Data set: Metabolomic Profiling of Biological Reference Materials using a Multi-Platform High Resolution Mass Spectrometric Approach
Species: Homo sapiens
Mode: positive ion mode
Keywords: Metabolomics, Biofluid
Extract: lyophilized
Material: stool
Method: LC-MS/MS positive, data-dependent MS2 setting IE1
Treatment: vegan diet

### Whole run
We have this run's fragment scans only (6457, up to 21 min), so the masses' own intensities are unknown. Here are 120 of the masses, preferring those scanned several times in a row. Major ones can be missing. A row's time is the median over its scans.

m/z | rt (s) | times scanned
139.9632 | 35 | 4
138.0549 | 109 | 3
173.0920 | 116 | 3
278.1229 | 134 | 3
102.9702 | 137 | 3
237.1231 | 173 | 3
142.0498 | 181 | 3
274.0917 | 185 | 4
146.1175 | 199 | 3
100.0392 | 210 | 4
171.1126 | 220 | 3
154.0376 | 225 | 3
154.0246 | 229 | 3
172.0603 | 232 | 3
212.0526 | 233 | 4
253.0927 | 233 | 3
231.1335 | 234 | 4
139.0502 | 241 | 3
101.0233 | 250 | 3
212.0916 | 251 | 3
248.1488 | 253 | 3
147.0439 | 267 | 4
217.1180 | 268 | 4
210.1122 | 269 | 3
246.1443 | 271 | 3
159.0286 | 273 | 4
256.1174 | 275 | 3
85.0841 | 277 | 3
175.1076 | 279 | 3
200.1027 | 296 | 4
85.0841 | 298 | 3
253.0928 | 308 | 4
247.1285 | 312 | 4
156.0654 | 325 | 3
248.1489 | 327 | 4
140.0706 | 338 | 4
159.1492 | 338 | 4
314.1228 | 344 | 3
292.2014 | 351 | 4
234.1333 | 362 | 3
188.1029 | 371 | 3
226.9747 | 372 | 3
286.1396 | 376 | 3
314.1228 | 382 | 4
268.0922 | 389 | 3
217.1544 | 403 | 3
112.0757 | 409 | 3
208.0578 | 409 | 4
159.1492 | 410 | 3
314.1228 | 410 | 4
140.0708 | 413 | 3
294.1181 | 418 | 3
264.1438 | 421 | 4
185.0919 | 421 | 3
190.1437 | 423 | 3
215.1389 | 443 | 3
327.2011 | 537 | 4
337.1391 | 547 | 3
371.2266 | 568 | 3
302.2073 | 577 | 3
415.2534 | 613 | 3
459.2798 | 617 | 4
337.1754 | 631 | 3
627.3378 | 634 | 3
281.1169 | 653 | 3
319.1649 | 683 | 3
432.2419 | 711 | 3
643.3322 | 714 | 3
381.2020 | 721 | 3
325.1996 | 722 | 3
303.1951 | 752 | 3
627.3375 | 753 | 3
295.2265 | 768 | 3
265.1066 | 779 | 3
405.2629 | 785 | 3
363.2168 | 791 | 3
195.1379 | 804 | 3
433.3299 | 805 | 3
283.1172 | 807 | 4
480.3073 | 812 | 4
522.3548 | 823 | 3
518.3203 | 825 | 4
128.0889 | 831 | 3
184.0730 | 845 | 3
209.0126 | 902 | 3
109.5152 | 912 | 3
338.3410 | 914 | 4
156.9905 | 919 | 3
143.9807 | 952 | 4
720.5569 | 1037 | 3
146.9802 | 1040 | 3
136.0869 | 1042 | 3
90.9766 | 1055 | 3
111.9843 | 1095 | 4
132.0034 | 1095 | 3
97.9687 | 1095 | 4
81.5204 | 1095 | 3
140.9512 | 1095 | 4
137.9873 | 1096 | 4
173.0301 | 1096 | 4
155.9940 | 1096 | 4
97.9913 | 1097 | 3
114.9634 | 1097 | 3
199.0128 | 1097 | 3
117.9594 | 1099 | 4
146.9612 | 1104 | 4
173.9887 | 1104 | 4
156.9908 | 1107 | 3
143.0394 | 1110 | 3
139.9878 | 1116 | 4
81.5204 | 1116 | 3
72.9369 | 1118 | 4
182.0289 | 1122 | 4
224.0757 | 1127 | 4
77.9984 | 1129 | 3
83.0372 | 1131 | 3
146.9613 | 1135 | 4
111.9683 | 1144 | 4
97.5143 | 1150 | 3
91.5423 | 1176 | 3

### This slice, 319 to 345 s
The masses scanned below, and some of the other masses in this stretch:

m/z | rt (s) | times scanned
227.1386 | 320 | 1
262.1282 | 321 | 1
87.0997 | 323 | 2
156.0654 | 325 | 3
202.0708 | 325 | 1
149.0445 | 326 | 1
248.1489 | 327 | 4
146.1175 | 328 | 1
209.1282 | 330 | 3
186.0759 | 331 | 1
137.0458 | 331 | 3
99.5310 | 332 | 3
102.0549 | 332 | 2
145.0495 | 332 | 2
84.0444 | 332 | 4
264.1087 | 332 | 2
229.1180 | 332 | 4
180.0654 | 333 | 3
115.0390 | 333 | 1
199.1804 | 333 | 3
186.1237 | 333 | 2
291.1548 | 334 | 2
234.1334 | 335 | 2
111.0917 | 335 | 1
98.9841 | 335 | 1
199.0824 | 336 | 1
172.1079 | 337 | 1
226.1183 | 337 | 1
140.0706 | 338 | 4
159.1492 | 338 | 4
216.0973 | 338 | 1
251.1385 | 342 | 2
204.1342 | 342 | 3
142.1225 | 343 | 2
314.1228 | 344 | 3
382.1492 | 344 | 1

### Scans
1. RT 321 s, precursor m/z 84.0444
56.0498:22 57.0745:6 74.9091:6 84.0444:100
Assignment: Likely formula C4H5NO ([M+H]+, ion C4H6NO+).
Annotated peaks: 84.0444 C4H6NO+ precursor; 56.0498 C3H6N+ (loss of CO)
Possible structures for C4H5NO [M+H]+ (probability): allyl isocyanate, C=CCN=C=O: 0.07; 3-methylideneazetidin-2-one, C=C1CNC1=O: 0.04; 3-ethenylaziridin-2-one, C=CC1NC1=O: 0.03; other: 0.86

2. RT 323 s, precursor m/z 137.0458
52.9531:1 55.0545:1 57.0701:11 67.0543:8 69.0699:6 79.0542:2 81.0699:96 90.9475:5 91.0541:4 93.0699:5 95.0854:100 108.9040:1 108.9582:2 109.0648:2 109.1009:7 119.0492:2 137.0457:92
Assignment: Likely formula C5H4N4O ([M+H]+, ion C5H5N4O+). Some main peaks are unassigned, so the spectrum may be mixed.

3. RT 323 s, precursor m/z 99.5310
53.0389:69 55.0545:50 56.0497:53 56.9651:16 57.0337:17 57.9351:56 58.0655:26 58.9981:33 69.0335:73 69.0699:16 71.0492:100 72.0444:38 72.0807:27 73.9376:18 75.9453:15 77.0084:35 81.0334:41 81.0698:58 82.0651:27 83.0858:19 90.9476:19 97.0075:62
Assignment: No confident match or formula.

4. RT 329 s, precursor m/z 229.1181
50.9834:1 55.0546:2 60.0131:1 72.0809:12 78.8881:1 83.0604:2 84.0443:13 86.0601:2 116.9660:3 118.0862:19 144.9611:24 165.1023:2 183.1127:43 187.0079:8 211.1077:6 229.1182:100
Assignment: Composition C10H17N2O4+; not identified further. Likely class: Carboxylic acids and derivatives.
Annotated peaks: 229.1182 C10H17N2O4+ precursor; 211.1077 C10H15N2O3+ (loss of H2O); 183.1127 C9H15N2O2+ (loss of CH2O2); 165.1023 C9H13N2O+ (loss of CH2O2 + H2O); 118.0862 C5H12NO2+ (loss of C5H5NO2); 86.0601 C4H8NO+ (loss of C6H9NO3); 84.0443 C4H6NO+ (loss of C6H11NO3); 72.0809 C4H10N+ (loss of C6H7NO4)
Possible structures (probability): H-glu-val-oh, CC(C)C(NC(=O)C(N)CCC(=O)O)C(=O)O as [M+H-H2O]+: 0.18; Pyroglutamylvaline, CC(C)C(NC(=O)C1CCC(=O)N1)C(=O)O as [M+H]+: 0.15; other: 0.67

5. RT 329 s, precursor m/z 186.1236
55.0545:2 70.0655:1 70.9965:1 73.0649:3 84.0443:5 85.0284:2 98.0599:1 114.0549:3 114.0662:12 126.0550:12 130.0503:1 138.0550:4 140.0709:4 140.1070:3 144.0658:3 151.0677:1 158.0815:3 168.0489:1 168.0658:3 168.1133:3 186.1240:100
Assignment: Composition C8H16N3O2+; not identified further.
Annotated peaks: 186.1240 C8H16N3O2+ precursor; 168.1133 C8H14N3O+ (loss of H2O); 140.0709 C7H10NO2+ (loss of CH6N2); 126.0550 C6H8NO2+ (loss of C2H8N2); 114.0662 C4H8N3O+ (loss of C4H8O); 114.0549 C5H8NO2+ (loss of C3H8N2); 98.0599 C5H8NO+ (loss of C3H8N2O); 85.0284 C4H5O2+ (loss of C4H11N3); 84.0443 C4H6NO+ (loss of C4H10N2O); 73.0649 C4H9O+ (loss of C4H7N3O); 70.0655 C4H8N+ (loss of C4H8N2O2); 55.0545 C4H7+ (loss of C4H9N3O2)

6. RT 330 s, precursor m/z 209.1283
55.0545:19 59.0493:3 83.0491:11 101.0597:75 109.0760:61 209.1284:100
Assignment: Composition C11H17N2O2+; not identified further.
Annotated peaks: 209.1284 C11H17N2O2+ precursor; 109.0760 C6H9N2+ (loss of C5H8O2); 101.0597 C5H9O2+ (loss of C6H8N2); 83.0491 C5H7O+ (loss of C6H10N2O); 59.0493 C3H7O+ (loss of C8H10N2O); 55.0545 C4H7+ (loss of C7H10N2O2)
Possible structures for C11H17N2O2 [M]+ (probability): Cc1cc[n+](CCCCC(=O)O)c(N)c1 (in silico): 0.09; Cc1ccc(N)[n+](CCCCC(=O)O)c1 (in silico): 0.05; Cc1ccc[n+](CCCCC(=O)O)c1N (in silico): 0.04; other: 0.82

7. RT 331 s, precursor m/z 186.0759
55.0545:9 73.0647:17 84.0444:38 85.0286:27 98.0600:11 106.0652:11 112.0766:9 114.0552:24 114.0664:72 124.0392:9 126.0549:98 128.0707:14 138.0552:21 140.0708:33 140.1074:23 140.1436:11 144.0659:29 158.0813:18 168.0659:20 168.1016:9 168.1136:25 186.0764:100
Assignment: Composition C8H12NO4+; not identified further.
Annotated peaks: 186.0764 C8H12NO4+ precursor; 168.0659 C8H10NO3+ (loss of H2O); 158.0813 C7H12NO3+ (loss of CO); 144.0659 C6H10NO3+ (loss of C2H2O); 140.0708 C7H10NO2+ (loss of CH2O2); 138.0552 C7H8NO2+ (loss of CH4O2); 128.0707 C6H10NO2+ (loss of C2H2O2); 126.0549 C6H8NO2+ (loss of C2H4O2); 124.0392 C6H6NO2+ (loss of C2H6O2); 114.0552 C5H8NO2+ (loss of C3H4O2); 112.0766 C6H10NO+ (loss of C2H2O3); 106.0652 C7H8N+ (loss of CH4O4); 98.0600 C5H8NO+ (loss of C3H4O3); 85.0286 C4H5O2+ (loss of C4H7NO2); 84.0444 C4H6NO+ (loss of C4H6O3); 73.0647 C4H9O+ (loss of C4H3NO3); 55.0545 C4H7+ (loss of C4H5NO4)

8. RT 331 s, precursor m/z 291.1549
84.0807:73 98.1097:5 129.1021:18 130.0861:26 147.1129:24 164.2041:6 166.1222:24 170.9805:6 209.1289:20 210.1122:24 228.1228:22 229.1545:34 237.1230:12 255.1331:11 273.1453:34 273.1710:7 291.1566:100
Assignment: Likely formula C12H22N2O6 ([M+H]+, ion C12H23N2O6+). Likely class: Carboxylic acids and derivatives.
Annotated peaks: 291.1566 C12H23N2O6+ precursor; 273.1453 C12H21N2O5+ (loss of H2O); 255.1331 C12H19N2O4+ (loss of 2 H2O); 237.1230 C12H17N2O3+ (loss of 3 H2O); 229.1545 C11H21N2O3+ (loss of CH2O3); 228.1228 C11H18NO4+ (loss of CH5NO2); 210.1122 C11H16NO3+; 209.1289 C11H17N2O2+; 166.1222 C10H16NO+ (loss of C2H7NO5); 147.1129 C6H15N2O2+ (loss of C6H8O4); 130.0861 C6H12NO2+ (loss of C6H11NO4); 129.1021 C6H13N2O+ (loss of C6H10O5); 84.0807 C5H10N+
Possible structures for C12H22N2O6 [M+H]+ (probability): CC(O)(CC(=O)O)CC(=O)NCCCCC(N)C(=O)O (in silico): 0.16; CC(O)(CC(=O)O)CC(=O)NC(CCCCN)C(=O)O: 0.10; other: 0.74

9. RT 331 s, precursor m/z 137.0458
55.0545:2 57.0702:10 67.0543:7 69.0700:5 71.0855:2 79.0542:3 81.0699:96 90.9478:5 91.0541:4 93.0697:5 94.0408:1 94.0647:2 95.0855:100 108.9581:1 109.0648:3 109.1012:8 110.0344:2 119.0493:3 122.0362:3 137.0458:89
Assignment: Likely formula C5H4N4O ([M+H]+, ion C5H5N4O+). Some main peaks are unassigned, so the spectrum may be mixed.

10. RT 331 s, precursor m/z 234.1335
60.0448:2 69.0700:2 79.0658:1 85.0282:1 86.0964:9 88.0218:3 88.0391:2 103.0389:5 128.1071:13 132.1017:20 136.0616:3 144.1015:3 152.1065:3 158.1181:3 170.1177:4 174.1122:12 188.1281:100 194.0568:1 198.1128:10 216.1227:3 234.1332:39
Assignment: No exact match. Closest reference: a known compound, CC(C)CC(NCC(O)C(O)CO)C(=O)O ([M+H]+ 236.1492), shifted by -2.0157 (-H2). Ion C10H20NO5+, neutral C10H19NO5. The link is tentative.
Annotated peaks: 234.1332 C10H20NO5+ precursor; 216.1227 C10H18NO4+ (loss of H2O); 198.1128 C10H16NO3+ (loss of 2 H2O); 188.1281 C9H18NO3+ (loss of CH2O2); 170.1177 C9H16NO2+ (loss of CH2O2 + H2O); 152.1065 C9H14NO+; 144.1015 C7H14NO2+ (loss of C3H6O3); 132.1017 C6H14NO2+ (loss of C4H6O3); 88.0391 C3H6NO2+ (loss of C7H14O3); 86.0964 C5H12N+ (loss of C5H8O5); 85.0282 C4H5O2+ (loss of C6H15NO3)

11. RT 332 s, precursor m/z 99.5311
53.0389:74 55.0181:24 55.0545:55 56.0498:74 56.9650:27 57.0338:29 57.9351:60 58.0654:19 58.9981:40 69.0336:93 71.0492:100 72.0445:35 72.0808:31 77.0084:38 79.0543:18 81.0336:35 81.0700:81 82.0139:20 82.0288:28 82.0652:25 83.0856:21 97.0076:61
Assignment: Unknown.

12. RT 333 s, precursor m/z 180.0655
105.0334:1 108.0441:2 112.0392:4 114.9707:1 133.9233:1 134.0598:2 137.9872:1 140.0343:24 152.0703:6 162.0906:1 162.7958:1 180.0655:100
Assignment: Composition C9H10NO3+; not identified further. Likely class: Pyridines and derivatives.
Annotated peaks: 180.0655 C9H10NO3+ precursor; 152.0703 C8H10NO2+ (loss of CO); 140.0343 C6H6NO3+ (loss of C3H4); 134.0598 C8H8NO+ (loss of CH2O2); 112.0392 C5H6NO2+ (loss of C4H4O); 108.0441 C6H6NO+ (loss of C3H4O2); 105.0334 C7H5O+ (loss of C2H5NO2)

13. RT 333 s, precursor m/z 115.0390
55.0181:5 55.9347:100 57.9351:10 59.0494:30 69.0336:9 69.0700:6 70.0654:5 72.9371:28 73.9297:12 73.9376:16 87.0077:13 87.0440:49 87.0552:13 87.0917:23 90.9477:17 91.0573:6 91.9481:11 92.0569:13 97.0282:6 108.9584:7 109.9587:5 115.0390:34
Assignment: Composition C5H7O3+; not identified further. A better scan would help confirm this. Some main peaks are unassigned, so the spectrum may be mixed.

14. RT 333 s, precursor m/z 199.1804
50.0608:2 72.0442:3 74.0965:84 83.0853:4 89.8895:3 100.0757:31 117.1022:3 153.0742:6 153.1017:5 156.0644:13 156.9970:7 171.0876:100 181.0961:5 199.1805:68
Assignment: Likely formula C11H22N2O ([M+H]+, ion C11H23N2O+). Likely class: Organic carbonic acids and derivatives. A better scan would help confirm this.
Annotated peaks: 199.1805 C11H23N2O+ precursor; 100.0757 C5H10NO+ (loss of C6H13N); 83.0853 C6H11+ (loss of C5H12N2O); 74.0965 C4H12N+ (loss of C7H11NO)
Possible structures for C11H22N2O [M+H]+ (probability): 3-cyclohexyl-1,1-diethylurea, CCN(CC)C(=O)NC1CCCCC1: 0.18; other: 0.82

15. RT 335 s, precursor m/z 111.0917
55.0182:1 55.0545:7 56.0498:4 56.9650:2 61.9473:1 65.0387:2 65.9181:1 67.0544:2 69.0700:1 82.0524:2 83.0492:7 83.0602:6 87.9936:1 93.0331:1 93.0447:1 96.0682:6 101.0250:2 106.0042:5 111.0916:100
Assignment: Composition C6H11N2+; not identified further.
Annotated peaks: 111.0916 C6H11N2+ precursor; 83.0602 C4H7N2+ (loss of C2H4); 69.0700 C5H9+ (loss of CH2N2); 67.0544 C5H7+ (loss of CH4N2); 65.0387 C5H5+ (loss of CH6N2); 56.0498 C3H6N+ (loss of C3H5N); 55.0545 C4H7+ (loss of C2H4N2)

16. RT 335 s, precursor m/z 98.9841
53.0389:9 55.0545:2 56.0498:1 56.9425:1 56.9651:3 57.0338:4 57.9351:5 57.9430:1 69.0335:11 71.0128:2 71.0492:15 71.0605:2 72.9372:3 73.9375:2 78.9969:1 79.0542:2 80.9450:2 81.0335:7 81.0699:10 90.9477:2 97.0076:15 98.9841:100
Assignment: No confident match or formula.

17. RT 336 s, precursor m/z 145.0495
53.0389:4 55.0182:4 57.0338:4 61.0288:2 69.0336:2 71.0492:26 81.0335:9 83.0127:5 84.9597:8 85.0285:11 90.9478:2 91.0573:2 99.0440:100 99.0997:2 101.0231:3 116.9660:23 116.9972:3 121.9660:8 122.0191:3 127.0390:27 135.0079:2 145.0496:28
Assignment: Composition C6H9O4+; not identified further.
Annotated peaks: 145.0496 C6H9O4+ precursor; 127.0390 C6H7O3+ (loss of H2O); 99.0440 C5H7O2+ (loss of CH2O2); 85.0285 C4H5O2+ (loss of C2H4O2); 83.0127 C4H3O2+ (loss of C2H6O2); 81.0335 C5H5O+ (loss of CH2O2 + H2O); 71.0492 C4H7O+ (loss of C2H2O3); 57.0338 C3H5O+ (loss of C3H4O3)

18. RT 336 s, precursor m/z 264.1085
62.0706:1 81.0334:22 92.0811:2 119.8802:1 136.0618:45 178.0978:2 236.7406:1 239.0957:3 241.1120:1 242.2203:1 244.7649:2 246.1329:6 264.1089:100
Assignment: Likely formula C11H13N5O3 ([M+H]+, ion C11H14N5O3+).
Annotated peaks: 264.1089 C11H14N5O3+ precursor; 136.0618 C5H6N5+ (loss of C6H8O3); 81.0334 C5H5O+ (loss of C6H9N5O2)
Possible structures for C11H13N5O3 [M+H]+ (probability): Neplanocin A, Nc1ncnc2c1ncn2C1C=C(CO)C(O)C1O: 0.44; other: 0.56

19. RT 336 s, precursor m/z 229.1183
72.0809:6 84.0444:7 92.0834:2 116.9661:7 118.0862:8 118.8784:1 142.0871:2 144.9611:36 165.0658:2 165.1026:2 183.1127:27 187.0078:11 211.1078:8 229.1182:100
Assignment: Composition C10H17N2O4+; not identified further. Likely class: Carboxylic acids and derivatives.
Annotated peaks: 229.1182 C10H17N2O4+ precursor; 211.1078 C10H15N2O3+ (loss of H2O); 183.1127 C9H15N2O2+ (loss of CH2O2); 165.1026 C9H13N2O+ (loss of CH2O2 + H2O); 165.0658 C8H9N2O2+; 142.0871 C7H12NO2+ (loss of C3H5NO2); 118.0862 C5H12NO2+ (loss of C5H5NO2); 84.0444 C4H6NO+ (loss of C6H11NO3); 72.0809 C4H10N+ (loss of C6H7NO4)
Possible structures (probability): H-glu-val-oh, CC(C)C(NC(=O)C(N)CCC(=O)O)C(=O)O as [M+H-H2O]+: 0.18; Pyroglutamylvaline, CC(C)C(NC(=O)C1CCC(=O)N1)C(=O)O as [M+H]+: 0.15; other: 0.67

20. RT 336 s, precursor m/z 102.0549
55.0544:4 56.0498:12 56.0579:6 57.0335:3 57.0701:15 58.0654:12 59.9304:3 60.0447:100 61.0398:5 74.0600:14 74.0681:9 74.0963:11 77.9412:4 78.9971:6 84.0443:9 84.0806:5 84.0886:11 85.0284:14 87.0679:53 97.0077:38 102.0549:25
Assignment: Composition C4H8NO2+; not identified further.
Annotated peaks: 102.0549 C4H8NO2+ precursor; 85.0284 C4H5O2+ (loss of NH3); 84.0443 C4H6NO+ (loss of H2O); 74.0600 C3H8NO+ (loss of CO); 60.0447 C2H6NO+ (loss of C2H2O); 58.0654 C3H8N+ (loss of CO2); 56.0498 C3H6N+ (loss of CH2O2)

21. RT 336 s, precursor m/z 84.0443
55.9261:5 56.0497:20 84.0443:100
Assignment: Likely formula C4H5NO ([M+H]+, ion C4H6NO+).
Annotated peaks: 84.0443 C4H6NO+ precursor; 56.0497 C3H6N+ (loss of CO)

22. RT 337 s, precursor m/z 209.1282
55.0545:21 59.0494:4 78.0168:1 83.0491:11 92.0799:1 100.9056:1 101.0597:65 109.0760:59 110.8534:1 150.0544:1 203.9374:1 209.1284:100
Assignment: Tentative composition C11H17N2O2+.
Annotated peaks: 209.1284 C11H17N2O2+ precursor; 109.0760 C6H9N2+ (loss of C5H8O2); 101.0597 C5H9O2+ (loss of C6H8N2); 83.0491 C5H7O+ (loss of C6H10N2O); 59.0494 C3H7O+ (loss of C8H10N2O); 55.0545 C4H7+ (loss of C7H10N2O2)

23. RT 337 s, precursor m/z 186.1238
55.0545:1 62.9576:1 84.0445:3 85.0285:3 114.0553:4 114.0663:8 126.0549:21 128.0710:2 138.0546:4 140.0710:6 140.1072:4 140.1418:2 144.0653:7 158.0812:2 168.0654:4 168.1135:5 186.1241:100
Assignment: Composition C8H16N3O2+; not identified further.
Annotated peaks: 186.1241 C8H16N3O2+ precursor; 168.1135 C8H14N3O+ (loss of H2O); 140.0710 C7H10NO2+ (loss of CH6N2); 128.0710 C6H10NO2+ (loss of C2H6N2); 126.0549 C6H8NO2+ (loss of C2H8N2); 114.0663 C4H8N3O+ (loss of C4H8O); 114.0553 C5H8NO2+ (loss of C3H8N2); 85.0285 C4H5O2+ (loss of C4H11N3); 84.0445 C4H6NO+ (loss of C4H10N2O); 55.0545 C4H7+ (loss of C4H9N3O2)

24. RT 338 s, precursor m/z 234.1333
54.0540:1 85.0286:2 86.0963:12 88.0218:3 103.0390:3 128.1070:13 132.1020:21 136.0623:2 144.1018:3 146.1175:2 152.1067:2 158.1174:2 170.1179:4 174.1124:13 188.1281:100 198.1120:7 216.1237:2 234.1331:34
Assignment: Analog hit: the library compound | CC(C)CC(NCC(O)C(O)CO)C(=O)O | [M+H]+ | delta -2.0157 | -H2. So [M+H]+ of C10H19NO5. The formula is firmer than the structure.
Annotated peaks: 234.1331 C10H20NO5+ precursor; 216.1237 C10H18NO4+ (loss of H2O); 198.1120 C10H16NO3+ (loss of 2 H2O); 188.1281 C9H18NO3+ (loss of CH2O2); 170.1179 C9H16NO2+ (loss of CH2O2 + H2O); 152.1067 C9H14NO+; 144.1018 C7H14NO2+ (loss of C3H6O3); 132.1020 C6H14NO2+ (loss of C4H6O3); 86.0963 C5H12N+ (loss of C5H8O5); 85.0286 C4H5O2+ (loss of C6H15NO3)

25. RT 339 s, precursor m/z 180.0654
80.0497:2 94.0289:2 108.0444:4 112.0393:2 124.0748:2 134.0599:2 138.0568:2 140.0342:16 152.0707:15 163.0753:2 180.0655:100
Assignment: Composition C9H10NO3+; not identified further. May be an in-source fragment.
Annotated peaks: 180.0655 C9H10NO3+ precursor; 152.0707 C8H10NO2+ (loss of CO); 140.0342 C6H6NO3+ (loss of C3H4); 134.0599 C8H8NO+ (loss of CH2O2); 124.0748 C7H10NO+ (loss of C2O2); 112.0393 C5H6NO2+ (loss of C4H4O); 108.0444 C6H6NO+ (loss of C3H4O2); 94.0289 C5H4NO+ (loss of C4H6O2); 80.0497 C5H6N+ (loss of C4H4O3)

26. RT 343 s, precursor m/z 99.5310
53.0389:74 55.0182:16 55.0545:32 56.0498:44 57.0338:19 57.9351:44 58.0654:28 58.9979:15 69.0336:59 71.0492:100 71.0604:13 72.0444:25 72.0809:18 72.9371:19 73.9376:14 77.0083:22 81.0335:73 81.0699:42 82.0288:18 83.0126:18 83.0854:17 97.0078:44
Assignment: No confident match or formula.

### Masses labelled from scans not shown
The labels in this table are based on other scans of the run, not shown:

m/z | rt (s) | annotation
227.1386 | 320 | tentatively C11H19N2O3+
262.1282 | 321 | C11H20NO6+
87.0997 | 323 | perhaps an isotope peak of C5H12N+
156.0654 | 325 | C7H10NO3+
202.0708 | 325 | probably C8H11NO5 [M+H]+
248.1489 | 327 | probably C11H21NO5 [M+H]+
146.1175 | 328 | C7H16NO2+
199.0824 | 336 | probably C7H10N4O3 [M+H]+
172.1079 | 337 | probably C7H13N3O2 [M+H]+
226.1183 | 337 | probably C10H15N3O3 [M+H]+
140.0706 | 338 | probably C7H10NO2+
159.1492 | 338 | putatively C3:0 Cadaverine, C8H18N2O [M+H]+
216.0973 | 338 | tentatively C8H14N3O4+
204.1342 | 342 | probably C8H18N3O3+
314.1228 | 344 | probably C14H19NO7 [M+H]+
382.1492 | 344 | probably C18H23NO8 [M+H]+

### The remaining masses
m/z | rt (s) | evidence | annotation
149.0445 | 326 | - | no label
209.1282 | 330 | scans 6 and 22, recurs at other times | C11H17N2O2+ (perhaps background, or a peak's tail)
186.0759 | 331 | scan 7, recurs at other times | C8H12NO4+ (perhaps background, or a peak's tail)
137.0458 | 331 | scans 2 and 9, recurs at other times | probably C5H4N4O [M+H]+ (the spectrum may be mixed) (perhaps background, or a peak's tail)
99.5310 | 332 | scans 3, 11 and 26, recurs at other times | no label (perhaps background, or a peak's tail)
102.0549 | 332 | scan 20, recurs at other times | C4H8NO2+ (perhaps background, or a peak's tail)
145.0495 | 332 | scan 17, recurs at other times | C6H9O4+ (perhaps background, or a peak's tail)
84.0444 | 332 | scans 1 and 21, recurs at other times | probably C4H5NO [M+H]+ (perhaps background, or a peak's tail)
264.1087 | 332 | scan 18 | probably C11H13N5O3 [M+H]+
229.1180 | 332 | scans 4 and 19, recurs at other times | C10H17N2O4+ (perhaps background, or a peak's tail)
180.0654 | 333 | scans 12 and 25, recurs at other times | C9H10NO3+ (perhaps background, or a peak's tail)
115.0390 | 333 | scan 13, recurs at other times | probably C5H7O3+ (the spectrum may be mixed) (perhaps background, or a peak's tail)
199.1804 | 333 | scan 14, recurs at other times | probably C11H22N2O [M+H]+ (perhaps background, or a peak's tail)
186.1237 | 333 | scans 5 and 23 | C8H16N3O2+
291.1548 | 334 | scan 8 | probably C12H22N2O6 [M+H]+
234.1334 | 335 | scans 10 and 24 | probably C10H19NO5 [M+H]+
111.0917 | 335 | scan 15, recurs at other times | C6H11N2+ (perhaps background, or a peak's tail)
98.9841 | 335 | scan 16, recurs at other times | no label (perhaps background, or a peak's tail)
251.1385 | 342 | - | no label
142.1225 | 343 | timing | probably [M+H-NH3]+ of the molecule that gives 159.1492 (putatively C3:0 Cadaverine)

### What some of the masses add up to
- At 338 s, 2 masses probably come from one molecule, putatively C3:0 Cadaverine (C8H18N2O): 159.1492 [M+H]+ and 142.1225 [M+H-NH3]+.